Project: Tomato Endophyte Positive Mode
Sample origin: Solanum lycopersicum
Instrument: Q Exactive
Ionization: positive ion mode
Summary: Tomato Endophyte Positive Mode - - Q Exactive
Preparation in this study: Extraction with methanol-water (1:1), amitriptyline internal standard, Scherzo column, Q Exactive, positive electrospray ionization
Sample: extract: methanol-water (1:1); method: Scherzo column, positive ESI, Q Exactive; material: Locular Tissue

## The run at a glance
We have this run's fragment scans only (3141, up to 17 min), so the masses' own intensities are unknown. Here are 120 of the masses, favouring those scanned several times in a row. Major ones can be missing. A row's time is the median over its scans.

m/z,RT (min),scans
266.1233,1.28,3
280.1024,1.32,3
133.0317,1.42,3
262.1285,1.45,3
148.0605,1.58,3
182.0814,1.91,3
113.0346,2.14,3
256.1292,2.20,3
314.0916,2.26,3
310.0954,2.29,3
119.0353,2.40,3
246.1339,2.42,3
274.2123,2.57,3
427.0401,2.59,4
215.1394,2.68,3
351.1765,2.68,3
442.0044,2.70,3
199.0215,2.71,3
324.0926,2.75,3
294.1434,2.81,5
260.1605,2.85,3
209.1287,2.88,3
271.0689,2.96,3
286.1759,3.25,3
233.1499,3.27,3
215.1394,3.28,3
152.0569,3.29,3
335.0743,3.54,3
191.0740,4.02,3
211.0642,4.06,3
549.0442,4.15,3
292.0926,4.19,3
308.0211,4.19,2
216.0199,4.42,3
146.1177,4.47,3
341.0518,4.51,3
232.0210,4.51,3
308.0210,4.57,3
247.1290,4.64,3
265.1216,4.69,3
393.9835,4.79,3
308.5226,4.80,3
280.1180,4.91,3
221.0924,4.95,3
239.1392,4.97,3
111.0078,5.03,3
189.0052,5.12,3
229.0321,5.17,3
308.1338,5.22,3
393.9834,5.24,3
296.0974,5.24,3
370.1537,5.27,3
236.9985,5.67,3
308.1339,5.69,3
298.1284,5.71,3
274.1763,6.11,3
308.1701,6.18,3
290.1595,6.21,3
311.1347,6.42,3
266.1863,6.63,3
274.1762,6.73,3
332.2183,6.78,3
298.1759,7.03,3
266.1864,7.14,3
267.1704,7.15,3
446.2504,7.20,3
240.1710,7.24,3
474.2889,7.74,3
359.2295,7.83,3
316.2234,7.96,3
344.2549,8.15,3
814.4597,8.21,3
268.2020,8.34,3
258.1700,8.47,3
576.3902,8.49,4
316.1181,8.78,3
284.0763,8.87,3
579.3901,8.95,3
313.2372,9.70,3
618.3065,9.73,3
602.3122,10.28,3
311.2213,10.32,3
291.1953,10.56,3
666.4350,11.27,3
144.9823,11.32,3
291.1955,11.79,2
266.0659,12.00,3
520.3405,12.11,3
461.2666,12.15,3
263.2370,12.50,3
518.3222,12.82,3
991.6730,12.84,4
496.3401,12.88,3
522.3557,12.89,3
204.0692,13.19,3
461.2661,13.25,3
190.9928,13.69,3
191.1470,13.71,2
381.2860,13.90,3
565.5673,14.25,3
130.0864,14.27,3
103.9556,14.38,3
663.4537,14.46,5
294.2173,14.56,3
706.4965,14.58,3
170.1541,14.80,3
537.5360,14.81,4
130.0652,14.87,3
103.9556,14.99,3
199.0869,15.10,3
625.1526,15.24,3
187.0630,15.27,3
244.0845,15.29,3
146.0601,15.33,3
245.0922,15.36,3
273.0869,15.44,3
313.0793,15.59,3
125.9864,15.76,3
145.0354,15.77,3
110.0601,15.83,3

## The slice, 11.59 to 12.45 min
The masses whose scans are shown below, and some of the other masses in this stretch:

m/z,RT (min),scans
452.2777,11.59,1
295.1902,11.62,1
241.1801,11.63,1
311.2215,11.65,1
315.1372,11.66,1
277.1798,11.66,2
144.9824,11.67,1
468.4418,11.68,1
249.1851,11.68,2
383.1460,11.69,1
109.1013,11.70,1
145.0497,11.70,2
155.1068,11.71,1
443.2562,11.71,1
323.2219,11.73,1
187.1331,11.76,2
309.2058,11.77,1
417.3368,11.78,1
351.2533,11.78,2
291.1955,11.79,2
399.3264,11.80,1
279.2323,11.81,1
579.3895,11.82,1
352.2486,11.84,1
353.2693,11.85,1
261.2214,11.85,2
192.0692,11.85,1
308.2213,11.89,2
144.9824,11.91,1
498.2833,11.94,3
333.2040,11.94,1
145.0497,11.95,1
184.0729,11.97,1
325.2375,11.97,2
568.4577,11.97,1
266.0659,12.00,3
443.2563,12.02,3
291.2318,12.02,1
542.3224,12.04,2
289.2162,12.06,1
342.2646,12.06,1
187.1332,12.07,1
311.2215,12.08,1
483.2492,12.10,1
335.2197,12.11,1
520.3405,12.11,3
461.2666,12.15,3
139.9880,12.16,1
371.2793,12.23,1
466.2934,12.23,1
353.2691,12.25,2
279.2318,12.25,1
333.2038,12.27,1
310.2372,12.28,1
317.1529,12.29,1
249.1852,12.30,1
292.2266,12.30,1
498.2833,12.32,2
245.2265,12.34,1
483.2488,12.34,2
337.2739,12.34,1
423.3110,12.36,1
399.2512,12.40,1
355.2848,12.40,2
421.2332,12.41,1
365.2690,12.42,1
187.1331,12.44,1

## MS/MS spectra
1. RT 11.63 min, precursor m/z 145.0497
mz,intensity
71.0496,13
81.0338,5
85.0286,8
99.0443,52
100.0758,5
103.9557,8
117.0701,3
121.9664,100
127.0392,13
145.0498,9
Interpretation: Ion formula C6H9O4+; adduct and structure open. Much of the strong signal is not assigned to this ion.

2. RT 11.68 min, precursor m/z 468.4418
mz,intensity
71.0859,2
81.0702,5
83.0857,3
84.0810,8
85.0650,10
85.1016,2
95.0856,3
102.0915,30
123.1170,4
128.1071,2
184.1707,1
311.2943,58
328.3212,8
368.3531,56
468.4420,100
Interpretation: Likely CCCCCCCCCCCCCCCCCC(=O)OCCN1C(C)(C)CC(O)CC1(C)C or a close isomer (C29H57NO3, [M+H]+). Estimated probability 0.71. Likely class: Fatty Acyls.
Peak assignments: 81.0702 = C6H9+ | 83.0857 = C6H11+ | 84.0810 = C5H10N+ | 85.0650 = C5H9O+ | 95.0856 = C7H11+ | 102.0915 = C5H12NO+ | 123.1170 = C9H15+ | 311.2943 = C20H39O2+ | 328.3212 = C20H42NO2+ | 368.3531 = C23H46NO2+ | 468.4420 = precursor

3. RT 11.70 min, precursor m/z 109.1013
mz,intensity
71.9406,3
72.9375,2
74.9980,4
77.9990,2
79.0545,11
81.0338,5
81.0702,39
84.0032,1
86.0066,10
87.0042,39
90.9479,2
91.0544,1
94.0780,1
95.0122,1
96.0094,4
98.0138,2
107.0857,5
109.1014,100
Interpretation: Ion formula C8H13+; adduct and structure open.

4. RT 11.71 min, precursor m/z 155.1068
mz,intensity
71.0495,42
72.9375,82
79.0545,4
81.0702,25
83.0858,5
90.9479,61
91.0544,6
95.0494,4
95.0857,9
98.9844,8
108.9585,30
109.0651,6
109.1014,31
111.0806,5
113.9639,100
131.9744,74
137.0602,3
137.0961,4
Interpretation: Likely formula C9H14O2 ([M+H]+, ion C9H15O2+). Much of the strong signal is not assigned to this ion.

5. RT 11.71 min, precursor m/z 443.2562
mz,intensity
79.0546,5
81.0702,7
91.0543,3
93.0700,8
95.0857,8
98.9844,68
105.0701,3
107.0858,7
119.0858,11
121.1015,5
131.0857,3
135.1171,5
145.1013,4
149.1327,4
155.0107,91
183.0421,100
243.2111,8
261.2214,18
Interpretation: Tentative composition C23H40O6P+. This ion alone may not settle the call. Estimated probability 0.87.
Peak assignments: 79.0546 = C6H7+ | 81.0702 = C6H9+ | 93.0700 = C7H9+ | 95.0857 = C7H11+ | 98.9844 = H4O4P+ | 107.0858 = C8H11+ | 119.0858 = C9H11+ | 121.1015 = C9H13+ | 135.1171 = C10H15+ | 145.1013 = C11H13+ | 149.1327 = C11H17+ | 155.0107 = C3H8O5P+ | 183.0421 = C5H12O5P+ | 243.2111 = C18H27+ | 261.2214 = C18H29O+

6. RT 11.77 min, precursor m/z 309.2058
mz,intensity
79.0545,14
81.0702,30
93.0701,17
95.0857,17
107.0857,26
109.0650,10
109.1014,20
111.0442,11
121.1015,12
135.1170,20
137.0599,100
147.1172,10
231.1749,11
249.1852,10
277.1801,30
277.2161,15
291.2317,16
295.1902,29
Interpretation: Likely formula C18H28O4 ([M+H]+, ion C18H29O4+). Estimated probability 0.77.
Peak assignments: 79.0545 = C6H7+ | 81.0702 = C6H9+ | 93.0701 = C7H9+ | 95.0857 = C7H11+ | 107.0857 = C8H11+ | 109.0650 = C7H9O+ | 109.1014 = C8H13+ | 111.0442 = C6H7O2+ | 121.1015 = C9H13+ | 135.1170 = C10H15+ | 137.0599 = C8H9O2+ | 147.1172 = C11H15+ | 231.1749 = C16H23O+ | 249.1852 = C16H25O2+ | 277.1801 = C17H25O3+ | 295.1902 = C17H27O4+

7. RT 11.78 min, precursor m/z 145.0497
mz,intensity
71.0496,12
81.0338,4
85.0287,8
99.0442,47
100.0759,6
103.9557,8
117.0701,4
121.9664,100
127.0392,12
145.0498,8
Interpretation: Ion formula C6H9O4+; adduct and structure open. Much of the strong signal is not assigned to this ion.

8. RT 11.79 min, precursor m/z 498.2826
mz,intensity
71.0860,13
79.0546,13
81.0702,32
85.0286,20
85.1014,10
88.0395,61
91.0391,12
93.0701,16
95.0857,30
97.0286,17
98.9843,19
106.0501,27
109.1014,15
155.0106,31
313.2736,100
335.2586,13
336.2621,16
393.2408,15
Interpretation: Tentatively the lipid LPS 16:0 (C22H44NO9P, [M+H]+). Estimated probability 0.52.
Peak assignments: 71.0860 = C5H11+ | 79.0546 = C6H7+ | 81.0702 = C6H9+ | 85.0286 = C4H5O2+ | 85.1014 = C6H13+ | 88.0395 = C3H6NO2+ | 91.0391 = C3H7O3+ | 93.0701 = C7H9+ | 95.0857 = C7H11+ | 97.0286 = C5H5O2+ | 98.9843 = H4O4P+ | 106.0501 = C3H8NO3+ | 109.1014 = C8H13+ | 155.0106 = C3H8O5P+ | 313.2736 = C19H37O3+ | 335.2586 = C21H35O3+ | 393.2408 = C19H38O6P+

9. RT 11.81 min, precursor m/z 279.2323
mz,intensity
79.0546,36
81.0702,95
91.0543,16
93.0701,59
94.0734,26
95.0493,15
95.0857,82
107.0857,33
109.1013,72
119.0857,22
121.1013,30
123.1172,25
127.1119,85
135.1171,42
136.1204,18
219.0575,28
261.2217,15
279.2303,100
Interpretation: Level 3: C18H30O2 | [M+H]+ | FA 18:3 or isomer. Belongs to fatty acid.
Peak assignments: 79.0546 = C6H7+ | 81.0702 = C6H9+ | 91.0543 = C7H7+ | 93.0701 = C7H9+ | 95.0857 = C7H11+ | 107.0857 = C8H11+ | 109.1013 = C8H13+ | 119.0857 = C9H11+ | 121.1013 = C9H13+ | 123.1172 = C9H15+ | 135.1171 = C10H15+ | 261.2217 = C18H29O+ | 279.2303 = precursor

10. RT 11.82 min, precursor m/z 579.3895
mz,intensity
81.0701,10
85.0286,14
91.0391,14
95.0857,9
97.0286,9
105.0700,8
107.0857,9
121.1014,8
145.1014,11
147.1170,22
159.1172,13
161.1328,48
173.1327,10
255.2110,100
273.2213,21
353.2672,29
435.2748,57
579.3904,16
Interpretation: Tentative: Timosaponin a1 (C33H54O8, [M+H]+), CC1CCC2(OC1)OC1CC3C4CCC5CC(OC6OC(CO)C(O)C(O)C6O)CCC5(C)C4CCC3(C)C1C2C, or a close isomer. Belongs to Lipids and lipid-like molecules > Steroids and steroid derivatives.
Peak assignments: 81.0701 = C6H9+ | 85.0286 = C4H5O2+ | 91.0391 = C3H7O3+ | 95.0857 = C7H11+ | 97.0286 = C5H5O2+ | 105.0700 = C8H9+ | 107.0857 = C8H11+ | 121.1014 = C9H13+ | 145.1014 = C11H13+ | 147.1170 = C11H15+ | 159.1172 = C12H15+ | 161.1328 = C12H17+ | 173.1327 = C13H17+ | 255.2110 = C19H27+ | 273.2213 = C19H29O+ | 435.2748 = C25H39O6+ | 579.3904 = precursor

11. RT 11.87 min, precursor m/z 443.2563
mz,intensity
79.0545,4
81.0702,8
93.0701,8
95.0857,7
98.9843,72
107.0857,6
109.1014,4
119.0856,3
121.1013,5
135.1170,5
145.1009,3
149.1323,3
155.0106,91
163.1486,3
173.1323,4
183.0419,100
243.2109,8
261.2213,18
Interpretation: Tentative composition C23H40O6P+. This ion alone may not settle the call. Estimated probability 0.83.
Peak assignments: 81.0702 = C6H9+ | 93.0701 = C7H9+ | 95.0857 = C7H11+ | 98.9843 = H4O4P+ | 107.0857 = C8H11+ | 121.1013 = C9H13+ | 135.1170 = C10H15+ | 155.0106 = C3H8O5P+ | 183.0419 = C5H12O5P+ | 243.2109 = C18H27+ | 261.2213 = C18H29O+

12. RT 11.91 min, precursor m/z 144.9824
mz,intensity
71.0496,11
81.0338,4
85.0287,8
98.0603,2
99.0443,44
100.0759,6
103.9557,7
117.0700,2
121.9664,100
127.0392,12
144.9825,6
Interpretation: Reads as inorganic or metal-containing ion. This scan alone may not settle the call. Estimated probability 0.78.

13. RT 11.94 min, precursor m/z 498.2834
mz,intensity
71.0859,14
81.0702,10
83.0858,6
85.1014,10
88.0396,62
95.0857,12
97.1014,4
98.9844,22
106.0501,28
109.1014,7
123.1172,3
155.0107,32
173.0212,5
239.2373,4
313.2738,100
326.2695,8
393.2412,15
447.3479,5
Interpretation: Tentatively the lipid LPS 16:0 (C22H44NO9P, [M+H]+). Estimated probability 0.55.
Peak assignments: 71.0859 = C5H11+ | 81.0702 = C6H9+ | 83.0858 = C6H11+ | 85.1014 = C6H13+ | 88.0396 = C3H6NO2+ | 95.0857 = C7H11+ | 98.9844 = H4O4P+ | 106.0501 = C3H8NO3+ | 109.1014 = C8H13+ | 155.0107 = C3H8O5P+ | 173.0212 = C3H10O6P+ | 239.2373 = C16H31O+ | 313.2738 = C19H37O3+ | 326.2695 = C19H36NO3+ | 393.2412 = C19H38O6P+

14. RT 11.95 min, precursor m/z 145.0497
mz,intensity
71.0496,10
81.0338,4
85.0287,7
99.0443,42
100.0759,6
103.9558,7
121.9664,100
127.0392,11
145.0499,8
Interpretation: Ion formula C6H9O4+; adduct and structure open. Much of the strong signal is not assigned to this ion.

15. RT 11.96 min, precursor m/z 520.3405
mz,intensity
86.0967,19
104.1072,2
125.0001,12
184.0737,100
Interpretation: Likely the lipid LPC 18:2 (C26H50NO7P, [M+H]+). Estimated probability 0.79.
Peak assignments: 86.0967 = C5H12N+ | 125.0001 = C2H6O4P+ | 184.0737 = C5H15NO4P+

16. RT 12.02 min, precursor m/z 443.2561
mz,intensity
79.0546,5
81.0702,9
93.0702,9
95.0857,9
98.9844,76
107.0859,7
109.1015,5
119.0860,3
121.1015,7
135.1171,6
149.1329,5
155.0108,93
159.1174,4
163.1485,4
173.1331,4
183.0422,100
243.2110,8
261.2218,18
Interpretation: Tentative formulas, best first: C23H40O6P+, score 0.81. Top candidate: [M+H]+ of C23H39O6P. Under C23H40O6P+: fragments: 261.2218 C18H29O+, 243.2110 C18H27+, 183.0422 C5H12O5P+, 155.0108 C3H8O5P+, 149.1329 C11H17+, 135.1171 C10H15+, 121.1015 C9H13+, 109.1015 C8H13+, 107.0859 C8H11+, 98.9844 H4O4P+, 95.0857 C7H11+, 93.0702 C7H9+, 81.0702 C6H9+, 79.0546 C6H7+.

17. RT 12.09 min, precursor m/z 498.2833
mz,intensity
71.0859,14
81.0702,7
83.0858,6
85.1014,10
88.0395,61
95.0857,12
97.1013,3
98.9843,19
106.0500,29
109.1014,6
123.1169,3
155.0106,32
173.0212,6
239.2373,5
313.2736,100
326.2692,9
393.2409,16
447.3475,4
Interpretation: Tentatively the lipid LPS 16:0 (C22H44NO9P, [M+H]+). Estimated probability 0.55.
Peak assignments: 71.0859 = C5H11+ | 81.0702 = C6H9+ | 83.0858 = C6H11+ | 85.1014 = C6H13+ | 88.0395 = C3H6NO2+ | 95.0857 = C7H11+ | 98.9843 = H4O4P+ | 106.0500 = C3H8NO3+ | 109.1014 = C8H13+ | 155.0106 = C3H8O5P+ | 173.0212 = C3H10O6P+ | 239.2373 = C16H31O+ | 313.2736 = C19H37O3+ | 326.2692 = C19H36NO3+ | 393.2409 = C19H38O6P+

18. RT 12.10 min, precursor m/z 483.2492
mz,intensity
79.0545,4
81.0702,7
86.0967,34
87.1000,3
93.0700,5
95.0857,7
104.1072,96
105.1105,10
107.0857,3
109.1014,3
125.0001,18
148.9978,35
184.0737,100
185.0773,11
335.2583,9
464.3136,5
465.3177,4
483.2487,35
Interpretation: Tentative formulas, best first: C27H35N2O6+, score 0.51. Under C27H35N2O6+: fragments: 104.1072 C5H14NO+, 95.0857 C7H11+, 93.0700 C7H9+, 86.0967 C5H12N+, 81.0702 C6H9+, 79.0545 C6H7+.

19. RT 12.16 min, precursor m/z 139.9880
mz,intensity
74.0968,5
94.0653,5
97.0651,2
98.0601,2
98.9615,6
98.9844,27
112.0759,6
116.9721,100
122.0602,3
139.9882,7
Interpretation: Reads as inorganic or metal-containing ion. Estimated probability 0.80.

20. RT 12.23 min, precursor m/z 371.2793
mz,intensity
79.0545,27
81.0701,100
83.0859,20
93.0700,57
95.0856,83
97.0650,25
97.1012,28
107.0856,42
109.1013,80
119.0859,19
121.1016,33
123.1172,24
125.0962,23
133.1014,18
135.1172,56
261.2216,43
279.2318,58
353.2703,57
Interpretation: Tentatively the lipid MG 18:2;O (C21H38O5, [M+H]+). Estimated probability 0.59.
Peak assignments: 79.0545 = C6H7+ | 81.0701 = C6H9+ | 83.0859 = C6H11+ | 93.0700 = C7H9+ | 95.0856 = C7H11+ | 97.0650 = C6H9O+ | 97.1012 = C7H13+ | 107.0856 = C8H11+ | 109.1013 = C8H13+ | 119.0859 = C9H11+ | 121.1016 = C9H13+ | 123.1172 = C9H15+ | 125.0962 = C8H13O+ | 133.1014 = C10H13+ | 135.1172 = C10H15+ | 261.2216 = C18H29O+ | 279.2318 = C18H31O2+ | 353.2703 = C21H37O4+

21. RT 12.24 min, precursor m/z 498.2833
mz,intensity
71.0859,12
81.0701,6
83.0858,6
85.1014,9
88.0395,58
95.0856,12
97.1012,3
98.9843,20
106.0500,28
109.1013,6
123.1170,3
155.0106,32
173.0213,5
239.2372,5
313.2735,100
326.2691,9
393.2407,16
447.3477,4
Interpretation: Tentatively the lipid LPS 16:0 (C22H44NO9P, [M+H]+). Estimated probability 0.55.
Peak assignments: 71.0859 = C5H11+ | 81.0701 = C6H9+ | 83.0858 = C6H11+ | 85.1014 = C6H13+ | 88.0395 = C3H6NO2+ | 95.0856 = C7H11+ | 98.9843 = H4O4P+ | 106.0500 = C3H8NO3+ | 109.1013 = C8H13+ | 155.0106 = C3H8O5P+ | 173.0213 = C3H10O6P+ | 239.2372 = C16H31O+ | 313.2735 = C19H37O3+ | 326.2691 = C19H36NO3+ | 393.2407 = C19H38O6P+

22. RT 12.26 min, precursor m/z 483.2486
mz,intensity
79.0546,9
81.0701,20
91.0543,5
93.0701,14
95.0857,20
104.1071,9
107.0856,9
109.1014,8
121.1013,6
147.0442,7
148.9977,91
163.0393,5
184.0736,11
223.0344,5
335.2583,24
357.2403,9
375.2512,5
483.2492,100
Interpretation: Tentative composition C23H41NaO7P+. Estimated probability 0.58.
Peak assignments: 79.0546 = C6H7+ | 81.0701 = C6H9+ | 91.0543 = C7H7+ | 93.0701 = C7H9+ | 95.0857 = C7H11+ | 107.0856 = C8H11+ | 109.1014 = C8H13+ | 121.1013 = C9H13+ | 147.0442 = C9H7O2+ | 148.9977 = C2H7NaO4P+ | 163.0393 = C9H7O3+ | 223.0344 = C5H13NaO6P+ | 335.2583 = C21H35O3+ | 375.2512 = C21H36NaO4+ | 483.2492 = precursor
Ranked candidates for C23H41O7P [M+Na]+: CCC=CCC=CCC=CCCCCCCCC(=O)OCC(O)COP(=O)(O)OCC (0.47) | not listed (0.53)

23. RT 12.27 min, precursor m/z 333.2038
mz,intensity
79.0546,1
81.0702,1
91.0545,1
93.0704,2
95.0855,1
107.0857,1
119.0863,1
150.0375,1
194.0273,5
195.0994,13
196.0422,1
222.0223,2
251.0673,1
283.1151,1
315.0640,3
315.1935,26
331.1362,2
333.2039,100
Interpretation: Tentative composition C18H30NaO4+. Estimated probability 0.64.
Peak assignments: 93.0704 = C7H9+ | 95.0855 = C7H11+ | 195.0994 = C9H16NaO3+ | 315.1935 = C18H28NaO3+ | 333.2039 = precursor

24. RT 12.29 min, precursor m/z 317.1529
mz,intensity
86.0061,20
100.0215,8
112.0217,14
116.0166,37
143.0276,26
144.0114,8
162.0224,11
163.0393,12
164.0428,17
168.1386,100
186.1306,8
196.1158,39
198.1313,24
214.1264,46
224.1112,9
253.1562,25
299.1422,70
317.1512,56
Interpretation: Tentative formulas, best first: C14H25N2O4S+, score 0.89. Top candidate: [M+H]+ of C14H24N2O4S. Under C14H25N2O4S+: fragments: 299.1422 C14H23N2O3S+, 253.1562 C13H21N2O3+, 224.1112 C12H18NOS+, 214.1264 C11H20NOS+, 198.1313 C11H20NS+, 196.1158 C11H18NS+, 186.1306 C10H20NS+, 168.1386 C10H18NO+, 163.0393 C9H7O3+, 162.0224 C5H8NO3S+, 144.0114 C5H6NO2S+, 143.0276 C5H7N2OS+, 116.0166 C4H6NOS+, 112.0217 C5H6NS+, 100.0215 C4H6NS+, 86.0061 C3H4NS+. Neutral losses: H2O to 299.1422.

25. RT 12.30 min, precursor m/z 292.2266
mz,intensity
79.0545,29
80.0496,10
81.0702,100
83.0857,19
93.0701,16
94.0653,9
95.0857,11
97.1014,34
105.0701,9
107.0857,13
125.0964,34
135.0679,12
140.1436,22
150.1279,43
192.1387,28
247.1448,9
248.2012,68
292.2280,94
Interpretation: Tentative composition C18H30NO2+. Estimated probability 0.78.
Peak assignments: 79.0545 = C6H7+ | 80.0496 = C5H6N+ | 81.0702 = C6H9+ | 83.0857 = C6H11+ | 93.0701 = C7H9+ | 94.0653 = C6H8N+ | 95.0857 = C7H11+ | 97.1014 = C7H13+ | 105.0701 = C8H9+ | 107.0857 = C8H11+ | 125.0964 = C8H13O+ | 135.0679 = C8H9NO+• | 140.1436 = C9H18N+ | 150.1279 = C10H16N+ | 192.1387 = C12H18NO+ | 248.2012 = C16H26NO+ | 292.2280 = precursor

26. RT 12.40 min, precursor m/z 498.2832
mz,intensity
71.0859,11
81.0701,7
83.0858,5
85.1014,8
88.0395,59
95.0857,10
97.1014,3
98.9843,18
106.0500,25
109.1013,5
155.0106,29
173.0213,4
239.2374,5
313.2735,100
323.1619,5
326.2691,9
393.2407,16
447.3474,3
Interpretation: Tentatively the lipid LPS 16:0 (C22H44NO9P, [M+H]+). Estimated probability 0.55.
Peak assignments: 71.0859 = C5H11+ | 81.0701 = C6H9+ | 83.0858 = C6H11+ | 85.1014 = C6H13+ | 88.0395 = C3H6NO2+ | 95.0857 = C7H11+ | 98.9843 = H4O4P+ | 106.0500 = C3H8NO3+ | 109.1013 = C8H13+ | 155.0106 = C3H8O5P+ | 173.0213 = C3H10O6P+ | 239.2374 = C16H31O+ | 313.2735 = C19H37O3+ | 323.1619 = C14H28O6P+ | 326.2691 = C19H36NO3+ | 393.2407 = C19H38O6P+

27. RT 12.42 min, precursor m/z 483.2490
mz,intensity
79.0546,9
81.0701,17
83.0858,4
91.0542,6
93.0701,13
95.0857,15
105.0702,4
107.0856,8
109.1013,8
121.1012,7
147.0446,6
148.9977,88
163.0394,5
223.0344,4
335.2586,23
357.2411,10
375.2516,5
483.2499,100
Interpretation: Tentative composition C23H41NaO7P+. Estimated probability 0.58.
Peak assignments: 79.0546 = C6H7+ | 81.0701 = C6H9+ | 83.0858 = C6H11+ | 91.0542 = C7H7+ | 93.0701 = C7H9+ | 95.0857 = C7H11+ | 105.0702 = C8H9+ | 107.0856 = C8H11+ | 109.1013 = C8H13+ | 121.1012 = C9H13+ | 147.0446 = C9H7O2+ | 148.9977 = C2H7NaO4P+ | 163.0394 = C9H7O3+ | 223.0344 = C5H13NaO6P+ | 335.2586 = C21H35O3+ | 375.2516 = C21H36NaO4+ | 483.2499 = precursor
Ranked candidates for C23H41O7P [M+Na]+: CCC=CCC=CCC=CCCCCCCCC(=O)OCC(O)COP(=O)(O)OCC (0.47) | not listed (0.53)

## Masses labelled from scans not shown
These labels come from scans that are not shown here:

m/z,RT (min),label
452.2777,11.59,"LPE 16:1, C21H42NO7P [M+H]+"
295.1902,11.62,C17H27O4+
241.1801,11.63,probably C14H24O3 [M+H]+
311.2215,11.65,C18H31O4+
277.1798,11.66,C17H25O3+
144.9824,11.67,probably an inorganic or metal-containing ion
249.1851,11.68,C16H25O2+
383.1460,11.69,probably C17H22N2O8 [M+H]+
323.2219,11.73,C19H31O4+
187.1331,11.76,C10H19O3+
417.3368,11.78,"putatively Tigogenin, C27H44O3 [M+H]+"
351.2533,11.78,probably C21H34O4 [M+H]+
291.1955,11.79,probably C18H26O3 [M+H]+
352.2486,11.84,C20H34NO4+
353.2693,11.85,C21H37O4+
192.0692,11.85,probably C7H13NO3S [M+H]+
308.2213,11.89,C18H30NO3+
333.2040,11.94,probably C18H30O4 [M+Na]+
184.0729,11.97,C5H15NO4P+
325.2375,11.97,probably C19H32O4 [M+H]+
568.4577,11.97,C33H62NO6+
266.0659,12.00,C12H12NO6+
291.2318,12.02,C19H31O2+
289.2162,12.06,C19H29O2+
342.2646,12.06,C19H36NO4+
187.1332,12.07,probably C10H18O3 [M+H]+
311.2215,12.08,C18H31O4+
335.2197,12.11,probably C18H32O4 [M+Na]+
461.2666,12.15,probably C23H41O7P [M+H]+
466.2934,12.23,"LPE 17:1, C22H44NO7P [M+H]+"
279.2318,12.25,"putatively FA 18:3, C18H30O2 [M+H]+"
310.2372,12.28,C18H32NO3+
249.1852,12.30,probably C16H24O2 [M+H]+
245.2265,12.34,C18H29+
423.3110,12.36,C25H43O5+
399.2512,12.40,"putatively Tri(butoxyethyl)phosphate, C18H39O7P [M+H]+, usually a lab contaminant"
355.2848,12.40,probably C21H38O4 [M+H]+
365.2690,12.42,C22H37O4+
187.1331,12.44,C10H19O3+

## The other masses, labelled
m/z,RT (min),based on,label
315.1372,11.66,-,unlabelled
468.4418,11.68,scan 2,"likely CCCCCCCCCCCCCCCCCC(=O)OCCN1C(C)(C)CC(O)CC1(C)C or an isomer, C29H57NO3 [M+H]+, usually a lab contaminant"
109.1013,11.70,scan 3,probably C8H13+
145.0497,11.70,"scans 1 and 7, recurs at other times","probably C6H9O4+ (the spectrum may be mixed) (perhaps background, or a peak's tail)"
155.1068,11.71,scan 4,probably C9H14O2 [M+H]+ (the spectrum may be mixed)
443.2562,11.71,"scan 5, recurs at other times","tentatively C23H40O6P+ (perhaps background, or a peak's tail)"
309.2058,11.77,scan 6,probably C18H28O4 [M+H]+
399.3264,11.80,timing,probably [M+H-H2O]+ of the molecule that gives 417.3368 (putatively Tigogenin)
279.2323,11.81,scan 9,"tentatively FA 18:3 or an isomer, C18H30O2 [M+H]+"
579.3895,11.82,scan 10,"tentatively Timosaponin a1 or an isomer, C33H54O8 [M+H]+"
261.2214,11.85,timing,probably [M+H-H2O]+ of the molecule that gives 279.2323 (tentatively FA 18:3 or an isomer)
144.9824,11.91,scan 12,probably an inorganic or metal-containing ion
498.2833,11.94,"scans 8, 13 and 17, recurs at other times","tentatively LPS 16:0, C22H44NO9P [M+H]+ (perhaps background, or a peak's tail)"
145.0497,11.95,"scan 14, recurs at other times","probably C6H9O4+ (the spectrum may be mixed) (perhaps background, or a peak's tail)"
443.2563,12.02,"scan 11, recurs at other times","tentatively C23H40O6P+ (perhaps background, or a peak's tail)"
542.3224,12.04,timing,probably [M+Na]+ of the molecule that gives 520.3405 (likely LPC 18:2)
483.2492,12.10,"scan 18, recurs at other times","unlabelled (perhaps background, or a peak's tail)"
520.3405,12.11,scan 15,"likely LPC 18:2, C26H50NO7P [M+H]+"
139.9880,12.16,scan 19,probably an inorganic or metal-containing ion
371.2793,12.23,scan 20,"tentatively MG 18:2;O, C21H38O5 [M+H]+"
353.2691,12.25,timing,probably [M+H-H2O]+ of the molecule that gives 371.2793 (tentatively MG 18:2;O)
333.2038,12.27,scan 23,tentatively C18H30NaO4+
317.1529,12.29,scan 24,unlabelled
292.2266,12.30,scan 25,tentatively C18H30NO2+
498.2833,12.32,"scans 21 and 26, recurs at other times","tentatively LPS 16:0, C22H44NO9P [M+H]+ (perhaps background, or a peak's tail)"
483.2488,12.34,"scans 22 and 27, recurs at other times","tentatively C23H41NaO7P+ (perhaps background, or a peak's tail)"
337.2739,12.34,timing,probably [M+H-H2O]+ of the molecule that gives 355.2848 (C21H38O4)
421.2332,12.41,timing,"probably [M+Na]+ of the molecule that gives 399.2512 (putatively Tri(butoxyethyl)phosphate), usually a lab contaminant"

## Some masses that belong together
- At 11.78 min, 2 masses probably come from one molecule, putatively Tigogenin (C27H44O3): 417.3368 [M+H]+ and 399.3264 [M+H-H2O]+.
- At 11.81 min, 2 masses probably come from one molecule, tentatively FA 18:3 or an isomer (C18H30O2): 279.2323 [M+H]+ and 261.2214 [M+H-H2O]+.
- At 12.11 min, 2 masses probably come from one molecule, likely LPC 18:2 (C26H50NO7P): 520.3405 [M+H]+ and 542.3224 [M+Na]+.
- At 12.23 min, 2 masses probably come from one molecule, tentatively MG 18:2;O (C21H38O5): 371.2793 [M+H]+ and 353.2691 [M+H-H2O]+.
- At 12.40 min, 2 masses probably come from one molecule, putatively Tri(butoxyethyl)phosphate (C18H39O7P), usually a lab contaminant: 399.2512 [M+H]+ and 421.2332 [M+Na]+.
- At 12.40 min, 2 masses probably come from one molecule, C21H38O4: 355.2848 [M+H]+ and 337.2739 [M+H-H2O]+.